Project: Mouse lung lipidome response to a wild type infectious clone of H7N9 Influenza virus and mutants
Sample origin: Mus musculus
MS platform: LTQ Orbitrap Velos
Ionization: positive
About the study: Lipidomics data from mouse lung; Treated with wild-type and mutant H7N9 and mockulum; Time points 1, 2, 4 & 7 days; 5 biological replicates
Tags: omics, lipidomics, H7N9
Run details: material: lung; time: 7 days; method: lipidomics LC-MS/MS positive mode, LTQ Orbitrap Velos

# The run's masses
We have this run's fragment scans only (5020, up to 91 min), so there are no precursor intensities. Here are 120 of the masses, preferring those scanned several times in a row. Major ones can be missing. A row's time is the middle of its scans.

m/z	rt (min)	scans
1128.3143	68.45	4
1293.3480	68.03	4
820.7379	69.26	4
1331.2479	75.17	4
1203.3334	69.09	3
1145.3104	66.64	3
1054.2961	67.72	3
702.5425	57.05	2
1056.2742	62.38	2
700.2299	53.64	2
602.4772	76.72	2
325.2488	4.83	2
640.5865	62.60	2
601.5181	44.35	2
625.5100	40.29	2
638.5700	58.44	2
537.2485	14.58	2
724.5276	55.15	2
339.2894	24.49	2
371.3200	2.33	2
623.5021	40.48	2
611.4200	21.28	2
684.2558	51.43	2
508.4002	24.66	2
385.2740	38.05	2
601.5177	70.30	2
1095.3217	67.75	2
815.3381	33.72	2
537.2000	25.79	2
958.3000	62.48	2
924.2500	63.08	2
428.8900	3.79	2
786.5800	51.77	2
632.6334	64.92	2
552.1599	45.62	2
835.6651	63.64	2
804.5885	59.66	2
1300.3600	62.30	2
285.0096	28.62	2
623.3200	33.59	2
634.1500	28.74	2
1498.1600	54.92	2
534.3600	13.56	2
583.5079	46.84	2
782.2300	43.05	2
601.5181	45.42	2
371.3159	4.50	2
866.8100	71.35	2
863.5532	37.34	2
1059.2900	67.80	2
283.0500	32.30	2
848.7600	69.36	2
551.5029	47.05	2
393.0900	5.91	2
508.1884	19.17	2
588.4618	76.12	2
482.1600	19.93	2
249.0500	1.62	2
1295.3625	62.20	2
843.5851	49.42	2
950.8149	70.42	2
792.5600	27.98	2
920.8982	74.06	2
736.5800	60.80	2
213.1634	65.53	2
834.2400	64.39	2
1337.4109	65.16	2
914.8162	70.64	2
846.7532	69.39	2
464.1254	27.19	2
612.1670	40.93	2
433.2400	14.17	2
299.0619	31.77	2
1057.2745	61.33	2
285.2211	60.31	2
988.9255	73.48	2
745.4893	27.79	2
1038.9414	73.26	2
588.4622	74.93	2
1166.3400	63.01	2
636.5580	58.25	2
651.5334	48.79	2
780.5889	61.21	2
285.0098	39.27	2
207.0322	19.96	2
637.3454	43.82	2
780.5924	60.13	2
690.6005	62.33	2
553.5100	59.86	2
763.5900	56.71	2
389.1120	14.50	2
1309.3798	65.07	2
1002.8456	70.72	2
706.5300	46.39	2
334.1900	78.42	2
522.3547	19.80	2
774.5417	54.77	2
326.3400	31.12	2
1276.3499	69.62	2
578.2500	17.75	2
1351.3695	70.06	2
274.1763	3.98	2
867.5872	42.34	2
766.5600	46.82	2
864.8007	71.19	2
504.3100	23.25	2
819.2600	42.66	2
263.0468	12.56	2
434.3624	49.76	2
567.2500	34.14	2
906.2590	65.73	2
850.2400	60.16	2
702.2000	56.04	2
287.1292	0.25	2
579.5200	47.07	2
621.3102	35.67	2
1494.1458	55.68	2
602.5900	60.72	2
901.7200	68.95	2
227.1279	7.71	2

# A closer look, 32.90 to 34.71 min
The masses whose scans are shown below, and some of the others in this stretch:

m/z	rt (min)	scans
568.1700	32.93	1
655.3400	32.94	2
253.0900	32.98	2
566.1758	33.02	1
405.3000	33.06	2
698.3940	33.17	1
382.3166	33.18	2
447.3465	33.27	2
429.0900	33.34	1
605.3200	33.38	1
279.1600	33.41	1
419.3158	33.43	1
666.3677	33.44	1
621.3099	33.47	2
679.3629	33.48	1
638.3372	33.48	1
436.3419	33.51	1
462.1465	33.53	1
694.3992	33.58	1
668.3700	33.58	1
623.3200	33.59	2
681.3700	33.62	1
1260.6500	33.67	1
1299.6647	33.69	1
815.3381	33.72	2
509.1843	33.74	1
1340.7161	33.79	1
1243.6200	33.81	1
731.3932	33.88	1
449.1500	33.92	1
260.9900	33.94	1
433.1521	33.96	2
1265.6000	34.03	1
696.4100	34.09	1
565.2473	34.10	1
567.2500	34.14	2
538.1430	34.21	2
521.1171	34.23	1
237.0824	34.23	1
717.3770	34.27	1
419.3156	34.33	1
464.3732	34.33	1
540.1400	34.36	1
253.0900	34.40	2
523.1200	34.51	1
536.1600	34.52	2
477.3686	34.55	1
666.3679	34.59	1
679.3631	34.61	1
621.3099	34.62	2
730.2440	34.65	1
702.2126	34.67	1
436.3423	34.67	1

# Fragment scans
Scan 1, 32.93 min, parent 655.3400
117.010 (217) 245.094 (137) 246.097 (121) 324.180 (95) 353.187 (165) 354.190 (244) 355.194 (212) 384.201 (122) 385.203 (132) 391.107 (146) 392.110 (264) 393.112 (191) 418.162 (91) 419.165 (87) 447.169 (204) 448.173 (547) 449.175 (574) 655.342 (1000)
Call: Formula: undetermined. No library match.

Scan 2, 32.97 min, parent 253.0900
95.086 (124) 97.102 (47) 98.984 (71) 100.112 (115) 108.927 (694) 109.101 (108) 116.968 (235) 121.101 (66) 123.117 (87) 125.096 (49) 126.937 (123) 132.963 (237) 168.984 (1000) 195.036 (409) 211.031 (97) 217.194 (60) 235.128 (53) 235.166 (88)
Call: Fragments with one fitting formula: 123.117 C9H15+, 121.101 C9H13+, 109.101 C8H13+, 95.086 C7H11+. Formula: undetermined. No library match.

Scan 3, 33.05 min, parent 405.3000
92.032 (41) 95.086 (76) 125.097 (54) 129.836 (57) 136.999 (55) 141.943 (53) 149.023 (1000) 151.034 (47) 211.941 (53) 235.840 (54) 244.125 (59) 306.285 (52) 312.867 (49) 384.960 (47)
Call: Ion formula probably C25H41O4+. A better scan would help confirm this.
Candidates for C25H40O4 [M+H]+, with the chance of each: 2-(5-ethyl-13-methyltetradecan-7-yl)oxycarbonylbenzoic acid, CCCCC(CC)CC(CCCCCC(C)C)OC(=O)c1ccccc1C(=O)O: 9% | 2-(3,14-dimethylpentadecan-4-yloxycarbonyl)benzoic acid, CCC(C)C(CCCCCCCCCC(C)C)OC(=O)c1ccccc1C(=O)O: 6% | 2-(3-methylhexadecan-4-yloxycarbonyl)benzoic acid, CCCCCCCCCCCCC(OC(=O)c1ccccc1C(=O)O)C(C)CC: 4% | 2-(2,14-dimethylpentadecan-8-yloxycarbonyl)benzoic acid, CC(C)CCCCCC(CCCCCC(C)C)OC(=O)c1ccccc1C(=O)O: 3% | 2-(2,14-dimethylpentadecan-4-yloxycarbonyl)benzoic acid, CC(C)CCCCCCCCCC(CC(C)C)OC(=O)c1ccccc1C(=O)O: 3% | other: 75%
Peak assignments: 149.023 C8H5O3+ | 95.086 C7H11+

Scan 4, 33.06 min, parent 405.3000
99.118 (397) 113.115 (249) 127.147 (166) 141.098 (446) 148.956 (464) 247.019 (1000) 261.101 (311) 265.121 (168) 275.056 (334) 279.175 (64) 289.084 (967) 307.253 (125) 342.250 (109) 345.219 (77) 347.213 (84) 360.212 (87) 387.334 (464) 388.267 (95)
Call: Ion formula probably C25H41O4+. A better scan would help confirm this. Some main peaks are unassigned, so the spectrum may be mixed.

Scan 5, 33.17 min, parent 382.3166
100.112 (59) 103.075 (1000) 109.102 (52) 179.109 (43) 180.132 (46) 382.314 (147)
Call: Fragments with one fitting formula: 109.102 C8H13+, 103.075 C5H11O2+, 100.112 C6H14N+. Formula: undetermined. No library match.

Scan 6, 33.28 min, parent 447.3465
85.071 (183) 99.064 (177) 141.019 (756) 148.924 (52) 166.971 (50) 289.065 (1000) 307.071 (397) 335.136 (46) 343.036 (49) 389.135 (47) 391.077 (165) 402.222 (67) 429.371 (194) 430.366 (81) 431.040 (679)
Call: Ion formula probably C28H47O4+. Some main peaks are unassigned, so the spectrum may be mixed.

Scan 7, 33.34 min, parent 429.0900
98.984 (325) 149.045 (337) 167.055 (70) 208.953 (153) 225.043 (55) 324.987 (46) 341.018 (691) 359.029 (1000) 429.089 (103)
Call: Likely siloxane background ion.

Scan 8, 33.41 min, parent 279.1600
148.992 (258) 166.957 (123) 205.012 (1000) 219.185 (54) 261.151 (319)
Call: Ion formula probably C16H23O4+. A better scan would help confirm this. Some main peaks are unassigned, so the spectrum may be mixed.

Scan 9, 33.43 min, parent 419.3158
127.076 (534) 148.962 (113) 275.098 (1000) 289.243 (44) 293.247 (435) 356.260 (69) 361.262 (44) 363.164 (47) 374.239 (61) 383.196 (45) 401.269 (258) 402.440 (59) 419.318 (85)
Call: Ion formula probably C26H43O4+. Some main peaks are unassigned, so the spectrum may be mixed.

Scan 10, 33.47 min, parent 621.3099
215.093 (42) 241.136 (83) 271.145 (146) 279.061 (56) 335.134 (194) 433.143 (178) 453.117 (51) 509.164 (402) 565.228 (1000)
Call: Ion formula C33H51O7P2+; adduct and structure open. A better scan would help confirm this. Some main peaks are unassigned, so the spectrum may be mixed.

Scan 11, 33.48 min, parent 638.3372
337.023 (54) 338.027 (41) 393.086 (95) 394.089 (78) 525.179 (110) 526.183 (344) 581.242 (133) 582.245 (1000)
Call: Ion formula probably C33H54NO7P2+. This ion alone may not settle the call. Some main peaks are unassigned, so the spectrum may be mixed.

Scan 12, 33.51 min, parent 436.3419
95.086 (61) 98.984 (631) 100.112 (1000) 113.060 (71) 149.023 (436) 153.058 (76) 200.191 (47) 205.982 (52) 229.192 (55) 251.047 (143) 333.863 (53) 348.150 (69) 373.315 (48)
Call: Fragments with one fitting formula: 113.060 C6H9O2+, 100.112 C6H14N+, 95.086 C7H11+. Formula: undetermined. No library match.

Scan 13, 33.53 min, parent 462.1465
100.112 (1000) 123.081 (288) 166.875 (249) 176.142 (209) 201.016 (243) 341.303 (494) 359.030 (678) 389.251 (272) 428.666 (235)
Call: Likely siloxane background ion. A better scan would help confirm this.

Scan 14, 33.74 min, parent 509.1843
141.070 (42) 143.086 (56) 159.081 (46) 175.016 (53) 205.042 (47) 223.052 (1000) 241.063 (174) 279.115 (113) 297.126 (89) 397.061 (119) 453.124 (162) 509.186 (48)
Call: Likely metal adduct ion.

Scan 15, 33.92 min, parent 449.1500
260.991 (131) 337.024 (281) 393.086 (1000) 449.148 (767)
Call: Ion formula probably C19H31O8P2+. A better scan would help confirm this.
Candidates for C19H30O8P2 [M+H]+, with the chance of each: CC(C)(C)c1ccc(OP2(=O)OCC3(COP(=O)(O)OC3)CO2)c(C(C)(C)C)c1: 28% | other: 72%
Peak assignments: 449.148 precursor | 393.086 C15H23O8P2+ (C4H8 lost) | 337.024 C11H15O8P2+

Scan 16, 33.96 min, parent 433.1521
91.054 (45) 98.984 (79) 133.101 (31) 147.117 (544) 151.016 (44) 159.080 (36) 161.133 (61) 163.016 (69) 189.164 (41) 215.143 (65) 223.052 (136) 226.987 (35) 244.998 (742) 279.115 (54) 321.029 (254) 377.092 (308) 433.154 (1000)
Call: Losses from the precursor: C4H8 to 377.092. Fragments with one fitting formula: 161.133 C12H17+, 147.117 C11H15+, 91.054 C7H7+. Formula: undetermined. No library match.

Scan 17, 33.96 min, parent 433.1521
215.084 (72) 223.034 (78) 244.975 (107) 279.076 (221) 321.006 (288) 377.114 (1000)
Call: Candidate ion formulas, none certain: C21H26N2O6P+, score 0.66; C22H26ClN2O5+, score 0.09. Top candidate: [M+H]+ of C21H25N2O6P. Under C21H26N2O6P+: peaks explained: 377.114 C19H22O6P+, 215.084 C10H16O3P+. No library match.

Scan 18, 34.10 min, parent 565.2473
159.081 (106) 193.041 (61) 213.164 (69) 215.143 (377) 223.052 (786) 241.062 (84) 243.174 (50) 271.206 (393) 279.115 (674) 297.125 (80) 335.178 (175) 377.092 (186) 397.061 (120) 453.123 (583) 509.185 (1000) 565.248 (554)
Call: Ion formula probably C29H43O7P2+.
Peak assignments: 565.248 precursor | 509.185 C25H35O7P2+ (C4H8 lost) | 453.123 C21H27O7P2+ | 397.061 C17H19O7P2+ | 377.092 C15H23O7P2+ | 335.178 C19H28O3P+ | 297.125 C15H22O4P+ | 279.115 C15H20O3P+ | 271.206 C19H27O+ | 243.174 C17H23O+ | 241.062 C11H14O4P+ | 223.052 C11H12O3P+ | 215.143 C15H19O+ | 213.164 C16H21+ | 159.081 C11H11O+

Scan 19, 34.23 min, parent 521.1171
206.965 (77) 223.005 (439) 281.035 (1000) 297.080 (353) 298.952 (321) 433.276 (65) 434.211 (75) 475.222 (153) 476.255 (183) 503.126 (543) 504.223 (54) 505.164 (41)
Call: Ion formula probably C26H26BrN4O3+. Some main peaks are unassigned, so the spectrum may be mixed.

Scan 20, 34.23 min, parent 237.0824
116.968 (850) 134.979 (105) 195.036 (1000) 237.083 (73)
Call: Likely inorganic or metal-containing ion.

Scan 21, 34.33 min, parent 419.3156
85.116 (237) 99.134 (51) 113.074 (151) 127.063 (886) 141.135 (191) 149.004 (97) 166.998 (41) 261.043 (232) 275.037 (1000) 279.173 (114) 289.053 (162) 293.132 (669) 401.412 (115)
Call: Ion formula C26H43O4+; adduct and structure open. A better scan would help confirm this. Some main peaks are unassigned, so the spectrum may be mixed.

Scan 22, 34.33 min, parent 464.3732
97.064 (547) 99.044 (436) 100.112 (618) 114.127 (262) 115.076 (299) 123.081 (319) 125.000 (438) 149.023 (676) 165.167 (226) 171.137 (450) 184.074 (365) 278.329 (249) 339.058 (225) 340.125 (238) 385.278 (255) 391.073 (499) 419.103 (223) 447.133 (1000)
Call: Fragments with one fitting formula: 123.081 C8H11O+, 115.076 C6H11O2+, 114.127 C7H16N+, 100.112 C6H14N+, 99.044 C5H7O2+. Formula: undetermined. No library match.

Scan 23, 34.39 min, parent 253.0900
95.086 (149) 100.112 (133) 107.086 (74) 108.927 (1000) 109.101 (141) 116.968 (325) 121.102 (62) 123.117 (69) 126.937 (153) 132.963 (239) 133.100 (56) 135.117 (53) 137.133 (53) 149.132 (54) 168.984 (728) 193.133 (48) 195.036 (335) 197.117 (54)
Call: Fragments with one fitting formula: 149.132 C11H17+, 135.117 C10H15+, 123.117 C9H15+, 121.102 C9H13+, 109.101 C8H13+, 107.086 C8H11+, 95.086 C7H11+. Formula: undetermined. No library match.

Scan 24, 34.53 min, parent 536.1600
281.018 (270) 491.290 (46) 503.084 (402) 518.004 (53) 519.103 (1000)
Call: Likely siloxane background ion. A better scan would help confirm this.

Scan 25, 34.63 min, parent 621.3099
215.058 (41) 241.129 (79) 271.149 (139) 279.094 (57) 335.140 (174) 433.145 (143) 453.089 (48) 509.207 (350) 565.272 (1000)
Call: Ion formula C33H51O7P2+; adduct and structure open. A better scan would help confirm this. Some main peaks are unassigned, so the spectrum may be mixed.

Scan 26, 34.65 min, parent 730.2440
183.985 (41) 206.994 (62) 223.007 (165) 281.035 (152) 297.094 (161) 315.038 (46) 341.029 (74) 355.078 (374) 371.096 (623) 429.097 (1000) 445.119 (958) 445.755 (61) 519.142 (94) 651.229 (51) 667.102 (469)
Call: Candidate ion formulas, none certain: C34H40N3O15+, score 0.13. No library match.

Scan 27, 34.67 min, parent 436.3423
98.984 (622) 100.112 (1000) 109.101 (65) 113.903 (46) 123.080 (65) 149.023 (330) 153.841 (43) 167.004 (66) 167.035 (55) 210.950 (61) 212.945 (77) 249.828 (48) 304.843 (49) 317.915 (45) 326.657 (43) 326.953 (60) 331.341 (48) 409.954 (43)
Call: Fragments with one fitting formula: 109.101 C8H13+, 100.112 C6H14N+. Formula: undetermined. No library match.

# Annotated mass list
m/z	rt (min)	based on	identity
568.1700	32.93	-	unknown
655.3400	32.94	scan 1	unknown
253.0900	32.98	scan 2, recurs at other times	unknown (perhaps background, or a peak's tail)
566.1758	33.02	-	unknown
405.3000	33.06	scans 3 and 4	tentatively C25H41O4+
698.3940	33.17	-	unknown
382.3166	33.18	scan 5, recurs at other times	unknown (perhaps background, or a peak's tail)
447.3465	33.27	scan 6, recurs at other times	tentatively C28H47O4+ (the spectrum may be mixed) (perhaps background, or a peak's tail)
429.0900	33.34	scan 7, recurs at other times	probably a siloxane background ion (perhaps background, or a peak's tail)
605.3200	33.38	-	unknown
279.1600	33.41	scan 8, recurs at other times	tentatively C16H23O4+ (the spectrum may be mixed) (perhaps background, or a peak's tail)
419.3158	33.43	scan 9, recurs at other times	tentatively C26H43O4+ (the spectrum may be mixed) (perhaps background, or a peak's tail)
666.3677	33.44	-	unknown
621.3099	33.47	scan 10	probably C33H51O7P2+ (the spectrum may be mixed)
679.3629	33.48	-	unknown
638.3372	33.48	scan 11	tentatively C33H54NO7P2+ (the spectrum may be mixed)
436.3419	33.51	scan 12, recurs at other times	unknown (perhaps background, or a peak's tail)
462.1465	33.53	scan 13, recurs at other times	probably a siloxane background ion (perhaps background, or a peak's tail)
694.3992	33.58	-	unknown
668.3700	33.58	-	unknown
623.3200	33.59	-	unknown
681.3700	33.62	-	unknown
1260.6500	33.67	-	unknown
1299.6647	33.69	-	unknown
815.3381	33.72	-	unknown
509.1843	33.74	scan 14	probably a metal adduct ion
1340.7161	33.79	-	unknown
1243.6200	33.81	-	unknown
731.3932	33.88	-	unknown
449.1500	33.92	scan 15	tentatively C19H31O8P2+
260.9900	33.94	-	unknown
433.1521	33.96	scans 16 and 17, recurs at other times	unknown (perhaps background, or a peak's tail)
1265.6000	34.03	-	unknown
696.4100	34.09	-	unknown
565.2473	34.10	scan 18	tentatively C29H43O7P2+
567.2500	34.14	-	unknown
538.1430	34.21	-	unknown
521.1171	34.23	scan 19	tentatively C26H26BrN4O3+ (the spectrum may be mixed)
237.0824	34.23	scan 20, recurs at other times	probably an inorganic or metal-containing ion (perhaps background, or a peak's tail)
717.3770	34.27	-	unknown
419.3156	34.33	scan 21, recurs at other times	probably C26H43O4+ (the spectrum may be mixed) (perhaps background, or a peak's tail)
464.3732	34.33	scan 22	unknown
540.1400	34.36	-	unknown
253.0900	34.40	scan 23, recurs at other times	unknown (perhaps background, or a peak's tail)
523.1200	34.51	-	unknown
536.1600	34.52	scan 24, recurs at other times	probably a siloxane background ion (perhaps background, or a peak's tail)
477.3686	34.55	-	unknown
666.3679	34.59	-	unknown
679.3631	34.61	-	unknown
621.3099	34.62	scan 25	probably C33H51O7P2+ (the spectrum may be mixed)
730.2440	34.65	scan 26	unknown
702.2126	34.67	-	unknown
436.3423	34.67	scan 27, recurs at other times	unknown (perhaps background, or a peak's tail)